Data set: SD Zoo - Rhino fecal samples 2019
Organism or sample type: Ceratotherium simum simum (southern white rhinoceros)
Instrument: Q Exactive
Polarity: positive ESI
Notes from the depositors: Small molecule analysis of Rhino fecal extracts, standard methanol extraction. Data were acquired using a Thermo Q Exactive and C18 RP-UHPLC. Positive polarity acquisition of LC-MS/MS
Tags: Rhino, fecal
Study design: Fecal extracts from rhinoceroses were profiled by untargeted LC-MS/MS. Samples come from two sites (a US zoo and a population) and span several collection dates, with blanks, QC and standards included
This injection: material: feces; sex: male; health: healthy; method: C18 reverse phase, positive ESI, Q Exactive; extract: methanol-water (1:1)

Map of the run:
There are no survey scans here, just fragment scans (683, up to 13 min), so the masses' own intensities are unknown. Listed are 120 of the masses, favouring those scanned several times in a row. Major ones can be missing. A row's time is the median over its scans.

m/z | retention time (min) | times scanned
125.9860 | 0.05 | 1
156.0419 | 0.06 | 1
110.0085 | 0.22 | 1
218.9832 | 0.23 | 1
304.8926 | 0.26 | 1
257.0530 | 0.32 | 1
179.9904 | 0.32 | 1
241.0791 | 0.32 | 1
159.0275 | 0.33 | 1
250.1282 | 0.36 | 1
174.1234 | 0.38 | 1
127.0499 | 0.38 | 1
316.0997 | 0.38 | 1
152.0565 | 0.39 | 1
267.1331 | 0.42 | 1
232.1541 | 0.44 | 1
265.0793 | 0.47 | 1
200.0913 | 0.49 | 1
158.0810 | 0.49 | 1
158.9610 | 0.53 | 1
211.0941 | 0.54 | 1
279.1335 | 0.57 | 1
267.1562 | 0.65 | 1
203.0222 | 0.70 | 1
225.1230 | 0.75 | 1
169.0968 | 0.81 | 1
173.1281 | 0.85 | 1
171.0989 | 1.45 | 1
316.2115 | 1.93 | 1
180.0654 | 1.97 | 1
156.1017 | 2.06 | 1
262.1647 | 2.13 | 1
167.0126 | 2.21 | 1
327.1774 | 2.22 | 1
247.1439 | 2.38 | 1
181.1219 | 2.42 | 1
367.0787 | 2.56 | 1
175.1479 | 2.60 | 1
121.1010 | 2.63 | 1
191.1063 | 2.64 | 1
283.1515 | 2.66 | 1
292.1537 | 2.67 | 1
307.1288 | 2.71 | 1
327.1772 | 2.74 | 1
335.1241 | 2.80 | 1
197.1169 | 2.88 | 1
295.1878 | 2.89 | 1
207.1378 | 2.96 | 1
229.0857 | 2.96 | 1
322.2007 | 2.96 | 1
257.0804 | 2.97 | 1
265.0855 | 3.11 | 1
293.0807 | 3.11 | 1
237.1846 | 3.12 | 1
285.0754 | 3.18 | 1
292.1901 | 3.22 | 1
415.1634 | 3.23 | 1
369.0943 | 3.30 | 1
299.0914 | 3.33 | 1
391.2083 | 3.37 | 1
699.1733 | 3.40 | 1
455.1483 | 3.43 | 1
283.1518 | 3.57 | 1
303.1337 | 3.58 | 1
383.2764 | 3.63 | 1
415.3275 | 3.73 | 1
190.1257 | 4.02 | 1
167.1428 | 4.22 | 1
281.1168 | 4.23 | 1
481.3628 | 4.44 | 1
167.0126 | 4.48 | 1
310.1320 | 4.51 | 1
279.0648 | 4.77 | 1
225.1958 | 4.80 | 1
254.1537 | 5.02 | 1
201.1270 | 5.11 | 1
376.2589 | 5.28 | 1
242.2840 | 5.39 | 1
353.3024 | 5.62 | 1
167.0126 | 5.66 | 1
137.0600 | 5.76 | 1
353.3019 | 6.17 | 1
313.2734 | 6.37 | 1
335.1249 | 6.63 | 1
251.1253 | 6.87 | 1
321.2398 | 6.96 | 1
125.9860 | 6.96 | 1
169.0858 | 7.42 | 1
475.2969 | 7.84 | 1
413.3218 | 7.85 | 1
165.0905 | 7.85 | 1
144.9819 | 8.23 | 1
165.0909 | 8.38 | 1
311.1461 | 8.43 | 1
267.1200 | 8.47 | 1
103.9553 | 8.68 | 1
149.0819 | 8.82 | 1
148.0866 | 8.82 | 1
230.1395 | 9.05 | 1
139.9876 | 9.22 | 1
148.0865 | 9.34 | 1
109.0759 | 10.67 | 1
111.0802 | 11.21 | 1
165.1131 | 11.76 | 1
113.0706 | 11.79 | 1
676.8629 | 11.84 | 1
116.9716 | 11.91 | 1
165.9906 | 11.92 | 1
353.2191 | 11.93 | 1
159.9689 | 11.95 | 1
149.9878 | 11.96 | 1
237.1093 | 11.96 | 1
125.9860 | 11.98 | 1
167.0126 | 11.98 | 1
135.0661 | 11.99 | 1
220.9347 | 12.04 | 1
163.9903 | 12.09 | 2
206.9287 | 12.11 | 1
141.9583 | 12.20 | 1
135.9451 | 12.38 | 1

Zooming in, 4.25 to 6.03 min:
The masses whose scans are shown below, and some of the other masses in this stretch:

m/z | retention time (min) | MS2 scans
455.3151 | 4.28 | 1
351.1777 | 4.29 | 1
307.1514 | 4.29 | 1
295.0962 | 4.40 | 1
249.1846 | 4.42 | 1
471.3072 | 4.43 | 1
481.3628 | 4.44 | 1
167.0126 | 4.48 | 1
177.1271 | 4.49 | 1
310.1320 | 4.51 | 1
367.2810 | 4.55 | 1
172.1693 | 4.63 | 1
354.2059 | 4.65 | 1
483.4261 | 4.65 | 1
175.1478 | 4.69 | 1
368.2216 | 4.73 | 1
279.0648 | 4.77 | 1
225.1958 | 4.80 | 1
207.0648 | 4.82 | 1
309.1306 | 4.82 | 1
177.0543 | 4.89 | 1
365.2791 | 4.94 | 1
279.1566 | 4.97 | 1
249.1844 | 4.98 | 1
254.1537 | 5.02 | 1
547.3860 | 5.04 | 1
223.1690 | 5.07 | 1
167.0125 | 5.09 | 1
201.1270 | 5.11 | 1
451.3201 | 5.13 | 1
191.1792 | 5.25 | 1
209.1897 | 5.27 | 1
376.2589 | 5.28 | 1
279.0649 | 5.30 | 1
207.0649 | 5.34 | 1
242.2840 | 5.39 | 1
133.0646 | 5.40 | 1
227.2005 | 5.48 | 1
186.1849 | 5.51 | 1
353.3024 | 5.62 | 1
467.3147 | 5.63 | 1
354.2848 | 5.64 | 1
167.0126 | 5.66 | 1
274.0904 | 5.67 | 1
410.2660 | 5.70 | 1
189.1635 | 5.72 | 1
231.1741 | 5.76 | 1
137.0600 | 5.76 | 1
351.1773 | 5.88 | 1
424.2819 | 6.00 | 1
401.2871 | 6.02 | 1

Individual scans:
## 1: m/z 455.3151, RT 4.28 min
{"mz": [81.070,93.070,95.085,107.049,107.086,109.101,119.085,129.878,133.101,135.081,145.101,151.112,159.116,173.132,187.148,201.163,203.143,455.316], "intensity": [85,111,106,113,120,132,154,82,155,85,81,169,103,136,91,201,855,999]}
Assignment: The ion is C29H43O4+. (p = 0.99).
Peak assignments: m/z 455.316 C29H43O4+ precursor; m/z 203.143 C14H19O+; m/z 201.163 C15H21+; m/z 187.148 C14H19+; m/z 173.132 C13H17+; m/z 159.116 C12H15+; m/z 151.112 C10H15O+; m/z 145.101 C11H13+; m/z 135.081 C9H11O+; m/z 133.101 C10H13+; m/z 119.085 C9H11+; m/z 109.101 C8H13+; m/z 107.086 C8H11+; m/z 107.049 C7H7O+; m/z 95.085 C7H11+; m/z 93.070 C7H9+; m/z 81.070 C6H9+

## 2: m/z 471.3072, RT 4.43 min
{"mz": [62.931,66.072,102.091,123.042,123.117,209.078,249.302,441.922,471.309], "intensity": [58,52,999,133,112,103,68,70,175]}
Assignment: C24H43N2O7+; most likely C24H42N2O7 as [M+H]+. No structure assigned. This scan alone may not settle the call. (p = 0.74).
Peak assignments: m/z 471.309 C24H43N2O7+ precursor; m/z 123.117 C9H15+; m/z 102.091 C5H12NO+

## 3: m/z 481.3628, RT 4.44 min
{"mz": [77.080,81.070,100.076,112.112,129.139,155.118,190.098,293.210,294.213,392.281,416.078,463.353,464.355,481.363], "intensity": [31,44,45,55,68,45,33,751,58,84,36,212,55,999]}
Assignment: Ion formula probably C27H49N2O5+. (p = 0.73).
Peak assignments: m/z 481.363 C27H49N2O5+ precursor; m/z 463.353 C27H47N2O4+ (loss of H2O); m/z 293.210 C18H29O3+; m/z 155.118 C8H15N2O+; m/z 129.139 C7H17N2+; m/z 112.112 C7H14N+; m/z 100.076 C5H10NO+; m/z 81.070 C6H9+

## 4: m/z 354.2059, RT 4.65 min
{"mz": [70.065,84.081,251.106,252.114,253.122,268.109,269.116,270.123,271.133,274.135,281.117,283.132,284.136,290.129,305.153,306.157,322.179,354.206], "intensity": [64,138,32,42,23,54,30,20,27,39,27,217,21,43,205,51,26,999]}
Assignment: The ion is C22H28NO3+. (p = 0.98).
Peak assignments: m/z 354.206 C22H28NO3+ precursor; m/z 322.179 C21H24NO2+ (loss of CH4O); m/z 305.153 C21H21O2+; m/z 290.129 C20H18O2+•; m/z 283.132 C18H19O3+ (loss of C4H9N); m/z 281.117 C18H17O3+ (loss of C4H11N); m/z 274.135 C20H18O+•; m/z 271.133 C17H19O3+ (loss of C5H9N); m/z 268.109 C17H16O3+•; m/z 253.122 C17H17O2+; m/z 252.114 C17H16O2+•; m/z 251.106 C17H15O2+; m/z 84.081 C5H10N+; m/z 70.065 C4H8N+

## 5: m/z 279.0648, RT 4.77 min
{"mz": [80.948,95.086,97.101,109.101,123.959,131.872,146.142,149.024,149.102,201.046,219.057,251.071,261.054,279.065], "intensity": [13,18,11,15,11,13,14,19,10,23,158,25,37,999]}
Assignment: Neutral losses: H2O to 261.054, CO to 251.071. Low-mass fragments fit 97.101 C7H13+, 95.086 C7H11+.

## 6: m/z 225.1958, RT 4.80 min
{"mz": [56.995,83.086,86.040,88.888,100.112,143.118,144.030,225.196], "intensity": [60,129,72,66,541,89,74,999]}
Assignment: Dicyclohexylurea, O=C(NC1CCCCC1)NC1CCCCC1; C13H24N2O, [M+H]+. No standard was run. (p = 0.95). Class: Organic carbonic acids and derivatives.
Structure candidates for C13H24N2O [M+H]+, most likely first: Dicyclohexylurea, O=C(NC1CCCCC1)NC1CCCCC1 95%; something else 5%
Peak assignments: m/z 225.196 C13H25N2O+ precursor; m/z 143.118 C7H15N2O+ (loss of C6H10); m/z 100.112 C6H14N+; m/z 83.086 C6H11+

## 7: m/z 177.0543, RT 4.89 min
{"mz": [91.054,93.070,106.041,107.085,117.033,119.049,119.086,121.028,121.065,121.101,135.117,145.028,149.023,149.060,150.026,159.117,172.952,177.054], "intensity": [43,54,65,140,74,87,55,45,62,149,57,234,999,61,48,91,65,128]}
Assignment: The ion is C10H9O3+. (p = 0.96).
Structure candidates for C10H10O4 [M+H-H2O]+, most likely first: Monoethyl phthalate, CCOC(=O)c1ccccc1C(=O)O 18%; something else 82%
Peak assignments: m/z 177.054 C10H9O3+ precursor; m/z 149.060 C9H9O2+ (loss of CO); m/z 149.023 C8H5O3+ (loss of C2H4); m/z 145.028 C9H5O2+ (loss of CH4O); m/z 121.065 C8H9O+ (loss of C2O2); m/z 121.028 C7H5O2+ (loss of C3H4O); m/z 119.049 C8H7O+ (loss of C2H2O2); m/z 117.033 C8H5O+ (loss of C2H4O2); m/z 93.070 C7H9+ (loss of C3O3); m/z 91.054 C7H7+ (loss of C3H2O3)

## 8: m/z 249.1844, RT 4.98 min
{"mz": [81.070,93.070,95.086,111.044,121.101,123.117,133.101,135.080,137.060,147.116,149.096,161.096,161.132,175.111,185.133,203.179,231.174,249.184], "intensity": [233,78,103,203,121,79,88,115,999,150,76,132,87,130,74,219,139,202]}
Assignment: The ion is C16H25O2+. (p = 0.99).
Peak assignments: m/z 249.184 C16H25O2+ precursor; m/z 231.174 C16H23O+ (loss of H2O); m/z 203.179 C15H23+ (loss of CH2O2); m/z 185.133 C14H17+; m/z 175.111 C12H15O+ (loss of C4H10O); m/z 161.132 C12H17+ (loss of C4H8O2); m/z 161.096 C11H13O+ (loss of C5H12O); m/z 149.096 C10H13O+; m/z 147.116 C11H15+; m/z 137.060 C8H9O2+; m/z 135.080 C9H11O+; m/z 133.101 C10H13+; m/z 123.117 C9H15+; m/z 121.101 C9H13+; m/z 111.044 C6H7O2+; m/z 95.086 C7H11+; m/z 93.070 C7H9+; m/z 81.070 C6H9+

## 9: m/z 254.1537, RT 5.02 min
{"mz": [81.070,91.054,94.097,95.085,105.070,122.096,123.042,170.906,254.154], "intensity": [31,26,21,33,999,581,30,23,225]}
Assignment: C17H20NO+; most likely C17H19NO as [M+H]+. No structure assigned. (p = 1.00). Class: Fatty Acyls.
Peak assignments: m/z 254.154 C17H20NO+ precursor; m/z 122.096 C8H12N+; m/z 105.070 C8H9+

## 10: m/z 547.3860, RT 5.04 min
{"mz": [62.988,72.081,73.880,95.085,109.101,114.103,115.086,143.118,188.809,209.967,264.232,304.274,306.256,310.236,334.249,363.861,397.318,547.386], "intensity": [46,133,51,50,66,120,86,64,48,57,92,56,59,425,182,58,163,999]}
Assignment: Low-mass fragments fit 115.086 C5H11N2O+, 114.103 C5H12N3+, 109.101 C8H13+, 95.085 C7H11+, 72.081 C4H10N+.

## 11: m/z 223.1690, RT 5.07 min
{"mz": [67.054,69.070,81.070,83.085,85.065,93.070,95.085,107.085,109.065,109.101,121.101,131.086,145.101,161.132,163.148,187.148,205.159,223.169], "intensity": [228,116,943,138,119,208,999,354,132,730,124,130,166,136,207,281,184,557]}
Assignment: The ion is C14H23O2+. (p = 1.00).
Peak assignments: m/z 223.169 C14H23O2+ precursor; m/z 205.159 C14H21O+ (loss of H2O); m/z 187.148 C14H19+ (loss of 2 H2O); m/z 163.148 C12H19+ (loss of C2H4O2); m/z 161.132 C12H17+ (loss of C2H6O2); m/z 145.101 C11H13+; m/z 121.101 C9H13+; m/z 109.101 C8H13+; m/z 109.065 C7H9O+; m/z 107.085 C8H11+; m/z 95.085 C7H11+; m/z 93.070 C7H9+; m/z 85.065 C5H9O+; m/z 83.085 C6H11+; m/z 81.070 C6H9+; m/z 69.070 C5H9+; m/z 67.054 C5H7+

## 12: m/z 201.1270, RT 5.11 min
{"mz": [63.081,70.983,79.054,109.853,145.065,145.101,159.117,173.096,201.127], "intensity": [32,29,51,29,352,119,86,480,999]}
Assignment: The ion is C14H17O+. (p = 1.00).
Peak assignments: m/z 201.127 C14H17O+ precursor; m/z 173.096 C12H13O+ (loss of C2H4); m/z 159.117 C12H15+ (loss of C2H2O); m/z 145.101 C11H13+ (loss of C3H4O); m/z 145.065 C10H9O+ (loss of C4H8); m/z 79.054 C6H7+

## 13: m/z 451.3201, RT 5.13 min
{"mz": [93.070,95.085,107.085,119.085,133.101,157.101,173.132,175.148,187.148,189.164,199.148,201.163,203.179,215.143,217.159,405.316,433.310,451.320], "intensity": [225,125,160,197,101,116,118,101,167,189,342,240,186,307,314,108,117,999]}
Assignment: The ion is C30H43O3+. (p = 1.00). Class: Prenol lipids.
Peak assignments: m/z 451.320 C30H43O3+ precursor; m/z 433.310 C30H41O2+ (loss of H2O); m/z 405.316 C29H41O+ (loss of CH2O2); m/z 217.159 C15H21O+; m/z 215.143 C15H19O+; m/z 203.179 C15H23+; m/z 201.163 C15H21+; m/z 199.148 C15H19+; m/z 189.164 C14H21+; m/z 187.148 C14H19+; m/z 175.148 C13H19+; m/z 173.132 C13H17+; m/z 157.101 C12H13+; m/z 133.101 C10H13+; m/z 119.085 C9H11+; m/z 107.085 C8H11+; m/z 95.085 C7H11+; m/z 93.070 C7H9+

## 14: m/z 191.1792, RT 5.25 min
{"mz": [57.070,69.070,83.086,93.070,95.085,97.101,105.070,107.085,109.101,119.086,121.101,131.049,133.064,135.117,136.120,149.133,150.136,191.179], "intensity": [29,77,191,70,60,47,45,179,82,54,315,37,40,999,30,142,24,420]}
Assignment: The ion is C14H23+. (p = 1.00).
Peak assignments: m/z 191.179 C14H23+ precursor; m/z 149.133 C11H17+ (loss of C3H6); m/z 135.117 C10H15+ (loss of C4H8); m/z 121.101 C9H13+ (loss of C5H10); m/z 119.086 C9H11+ (loss of C5H12); m/z 109.101 C8H13+ (loss of C6H10); m/z 107.085 C8H11+ (loss of C6H12); m/z 105.070 C8H9+ (loss of C6H14); m/z 97.101 C7H13+ (loss of C7H10); m/z 95.085 C7H11+ (loss of C7H12); m/z 93.070 C7H9+ (loss of C7H14); m/z 83.086 C6H11+; m/z 69.070 C5H9+

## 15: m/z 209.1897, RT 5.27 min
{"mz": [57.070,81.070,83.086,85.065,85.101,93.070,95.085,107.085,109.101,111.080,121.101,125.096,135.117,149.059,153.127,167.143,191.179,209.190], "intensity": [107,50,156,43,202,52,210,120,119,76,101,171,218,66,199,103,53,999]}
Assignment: The ion is C14H25O+. (p = 1.00).
Structure candidates for C14H26O2 [M+H-H2O]+, most likely first: 2,4,7,9-Tetramethyl-5-decyne-4,7-diol, CC(C)CC(C)(O)C#CC(C)(O)CC(C)C 24%; something else 76%
Peak assignments: m/z 209.190 C14H25O+ precursor; m/z 191.179 C14H23+ (loss of H2O); m/z 167.143 C11H19O+ (loss of C3H6); m/z 153.127 C10H17O+ (loss of C4H8); m/z 135.117 C10H15+ (loss of C4H10O); m/z 125.096 C8H13O+ (loss of C6H12); m/z 121.101 C9H13+ (loss of C5H12O); m/z 111.080 C7H11O+ (loss of C7H14); m/z 109.101 C8H13+; m/z 107.085 C8H11+; m/z 95.085 C7H11+; m/z 93.070 C7H9+; m/z 85.101 C6H13+; m/z 85.065 C5H9O+; m/z 83.086 C6H11+; m/z 81.070 C6H9+; m/z 57.070 C4H9+

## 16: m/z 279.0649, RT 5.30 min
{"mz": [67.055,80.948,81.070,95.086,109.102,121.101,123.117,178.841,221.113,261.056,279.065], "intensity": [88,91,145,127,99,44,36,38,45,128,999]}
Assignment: Formula candidates: C11H17Cl2N2O2+ 0.08. Low-mass fragments fit 109.102 C8H13+, 95.086 C7H11+, 81.070 C6H9+, 67.055 C5H7+.

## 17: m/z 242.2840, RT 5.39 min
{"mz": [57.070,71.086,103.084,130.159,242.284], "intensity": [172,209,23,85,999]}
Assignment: The ion is C16H36N+. (p = 1.00). Class: Organonitrogen compounds.
Peak assignments: m/z 242.284 C16H36N+ precursor; m/z 130.159 C8H20N+; m/z 71.086 C5H11+; m/z 57.070 C4H9+

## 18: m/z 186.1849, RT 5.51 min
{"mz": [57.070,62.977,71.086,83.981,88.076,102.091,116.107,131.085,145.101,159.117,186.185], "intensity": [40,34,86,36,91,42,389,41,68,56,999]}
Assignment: C11H24NO+; most likely C11H23NO as [M+H]+. No structure assigned. (p = 0.95).
Structure candidates for C11H23NO [M+H]+, most likely first: N-[(2S)-2-methylbutyl]hexanamide, CCCCCC(=O)NCC(C)CC 28%; N-pentylhexanamide, CCCCCNC(=O)CCCCC 4%; CCC(C)CNC(=O)C(C)C(C)C (in silico) 3%; something else 65%
Peak assignments: m/z 186.185 C11H24NO+ precursor; m/z 116.107 C6H14NO+ (loss of C5H10); m/z 102.091 C5H12NO+ (loss of C6H12); m/z 88.076 C4H10NO+ (loss of C7H14); m/z 71.086 C5H11+; m/z 57.070 C4H9+

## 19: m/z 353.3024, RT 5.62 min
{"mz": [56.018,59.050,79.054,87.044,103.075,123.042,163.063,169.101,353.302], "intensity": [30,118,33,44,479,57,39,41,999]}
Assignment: Formula candidates: C20H42NaO3+ 0.14. Low-mass fragments fit 103.075 C5H11O2+, 87.044 C4H7O2+, 79.054 C6H7+, 59.050 C3H7O+.

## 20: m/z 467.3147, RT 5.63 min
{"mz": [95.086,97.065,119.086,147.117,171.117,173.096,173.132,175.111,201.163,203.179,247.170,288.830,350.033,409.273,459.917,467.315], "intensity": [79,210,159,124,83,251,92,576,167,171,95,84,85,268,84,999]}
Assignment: Ion formula probably C30H43O4+. (p = 0.61).
Peak assignments: m/z 467.315 C30H43O4+ precursor; m/z 409.273 C27H37O3+ (loss of C3H6O); m/z 247.170 C16H23O2+; m/z 203.179 C15H23+; m/z 201.163 C15H21+; m/z 175.111 C12H15O+; m/z 173.132 C13H17+; m/z 173.096 C12H13O+; m/z 171.117 C13H15+; m/z 147.117 C11H15+; m/z 119.086 C9H11+; m/z 97.065 C6H9O+; m/z 95.086 C7H11+

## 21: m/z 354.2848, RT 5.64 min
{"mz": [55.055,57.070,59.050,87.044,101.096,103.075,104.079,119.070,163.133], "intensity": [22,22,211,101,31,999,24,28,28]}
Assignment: C17H40NO6+; most likely C17H36O6 as [M+NH4]+. No structure assigned. (p = 0.95). Class: Organooxygen compounds.
Structure candidates for C17H36O6 [M+NH4]+, most likely first: CCCCOCCOCCOCOCCOCCOCCCC 42%; something else 58%
Peak assignments: m/z 103.075 C5H11O2+; m/z 87.044 C4H7O2+; m/z 59.050 C3H7O+

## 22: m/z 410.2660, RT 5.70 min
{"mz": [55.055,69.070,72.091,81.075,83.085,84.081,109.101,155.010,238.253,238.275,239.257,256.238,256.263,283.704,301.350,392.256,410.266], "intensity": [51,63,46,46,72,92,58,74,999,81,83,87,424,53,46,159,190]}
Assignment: [M+H]+ of LPE O-14:1, C19H40NO6P. (p = 0.92).
Peak assignments: m/z 410.266 C19H41NO6P+ precursor; m/z 392.256 C19H39NO5P+ (loss of H2O); m/z 256.263 C16H34NO+; m/z 238.253 C16H32N+; m/z 155.010 C3H8O5P+; m/z 109.101 C8H13+; m/z 84.081 C5H10N+; m/z 83.085 C6H11+; m/z 69.070 C5H9+; m/z 55.055 C4H7+

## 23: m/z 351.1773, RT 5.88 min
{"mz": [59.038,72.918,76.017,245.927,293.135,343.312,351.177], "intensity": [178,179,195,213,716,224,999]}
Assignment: Ion formula probably C17H28NaO6+. This scan alone may not settle the call.

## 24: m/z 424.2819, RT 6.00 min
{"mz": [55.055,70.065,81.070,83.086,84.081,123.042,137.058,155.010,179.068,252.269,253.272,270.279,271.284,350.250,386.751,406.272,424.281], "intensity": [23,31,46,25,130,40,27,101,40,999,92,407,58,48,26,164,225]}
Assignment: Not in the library, but it fragments like LPE O-16:1 offset by -14.0157 = -CH2. Likely C20H42NO6P, observed as [M+H]+. Probably one CH2 fewer (demethylated form or lower homolog); the site is not known. The scaffold is a hypothesis.
Peak assignments: m/z 424.281 C20H43NO6P+ precursor; m/z 406.272 C20H41NO5P+ (loss of H2O); m/z 270.279 C17H36NO+; m/z 252.269 C17H34N+; m/z 155.010 C3H8O5P+; m/z 84.081 C5H10N+; m/z 83.086 C6H11+; m/z 81.070 C6H9+; m/z 70.065 C4H8N+

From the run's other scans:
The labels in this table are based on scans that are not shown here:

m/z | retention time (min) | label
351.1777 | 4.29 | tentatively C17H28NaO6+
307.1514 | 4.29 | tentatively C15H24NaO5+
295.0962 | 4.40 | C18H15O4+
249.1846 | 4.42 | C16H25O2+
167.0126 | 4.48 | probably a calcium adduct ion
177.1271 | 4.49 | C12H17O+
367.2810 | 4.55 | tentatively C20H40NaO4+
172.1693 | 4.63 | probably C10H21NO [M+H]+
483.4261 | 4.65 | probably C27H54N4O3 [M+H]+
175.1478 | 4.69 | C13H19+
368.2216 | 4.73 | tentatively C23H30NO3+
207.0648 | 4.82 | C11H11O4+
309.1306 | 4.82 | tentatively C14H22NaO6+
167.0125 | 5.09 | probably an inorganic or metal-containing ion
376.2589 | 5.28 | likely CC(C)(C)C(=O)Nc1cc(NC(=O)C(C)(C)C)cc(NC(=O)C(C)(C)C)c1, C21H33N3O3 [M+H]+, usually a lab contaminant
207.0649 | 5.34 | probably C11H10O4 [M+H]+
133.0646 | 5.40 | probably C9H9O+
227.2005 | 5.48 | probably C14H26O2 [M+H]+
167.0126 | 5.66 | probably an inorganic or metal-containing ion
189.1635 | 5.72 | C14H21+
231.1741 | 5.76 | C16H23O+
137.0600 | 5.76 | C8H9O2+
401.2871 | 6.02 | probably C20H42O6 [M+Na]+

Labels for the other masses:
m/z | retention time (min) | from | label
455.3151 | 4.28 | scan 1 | C29H43O4+
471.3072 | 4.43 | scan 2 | probably C24H42N2O7 [M+H]+
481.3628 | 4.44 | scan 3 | tentatively C27H49N2O5+
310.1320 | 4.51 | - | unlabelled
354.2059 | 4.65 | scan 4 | C22H28NO3+
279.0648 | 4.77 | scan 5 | unlabelled
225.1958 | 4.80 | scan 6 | Dicyclohexylurea, C13H24N2O [M+H]+, usually a lab contaminant
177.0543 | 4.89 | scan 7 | C10H9O3+
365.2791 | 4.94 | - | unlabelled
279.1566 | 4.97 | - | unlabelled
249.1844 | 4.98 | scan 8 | C16H25O2+
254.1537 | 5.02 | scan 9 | probably C17H19NO [M+H]+
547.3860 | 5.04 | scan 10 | unlabelled
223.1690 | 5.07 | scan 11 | C14H23O2+
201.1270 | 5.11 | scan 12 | C14H17O+
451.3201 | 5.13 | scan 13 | C30H43O3+
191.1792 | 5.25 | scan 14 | C14H23+
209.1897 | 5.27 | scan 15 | C14H25O+
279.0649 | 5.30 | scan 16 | unlabelled
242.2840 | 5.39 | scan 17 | C16H36N+
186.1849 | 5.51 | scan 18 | probably C11H23NO [M+H]+
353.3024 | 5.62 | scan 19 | unlabelled
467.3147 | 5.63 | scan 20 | tentatively C30H43O4+
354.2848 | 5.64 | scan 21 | probably C17H36O6 [M+NH4]+
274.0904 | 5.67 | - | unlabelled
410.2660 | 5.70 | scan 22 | LPE O-14:1, C19H40NO6P [M+H]+
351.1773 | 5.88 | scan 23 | tentatively C17H28NaO6+
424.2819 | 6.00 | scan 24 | probably C20H42NO6P [M+H]+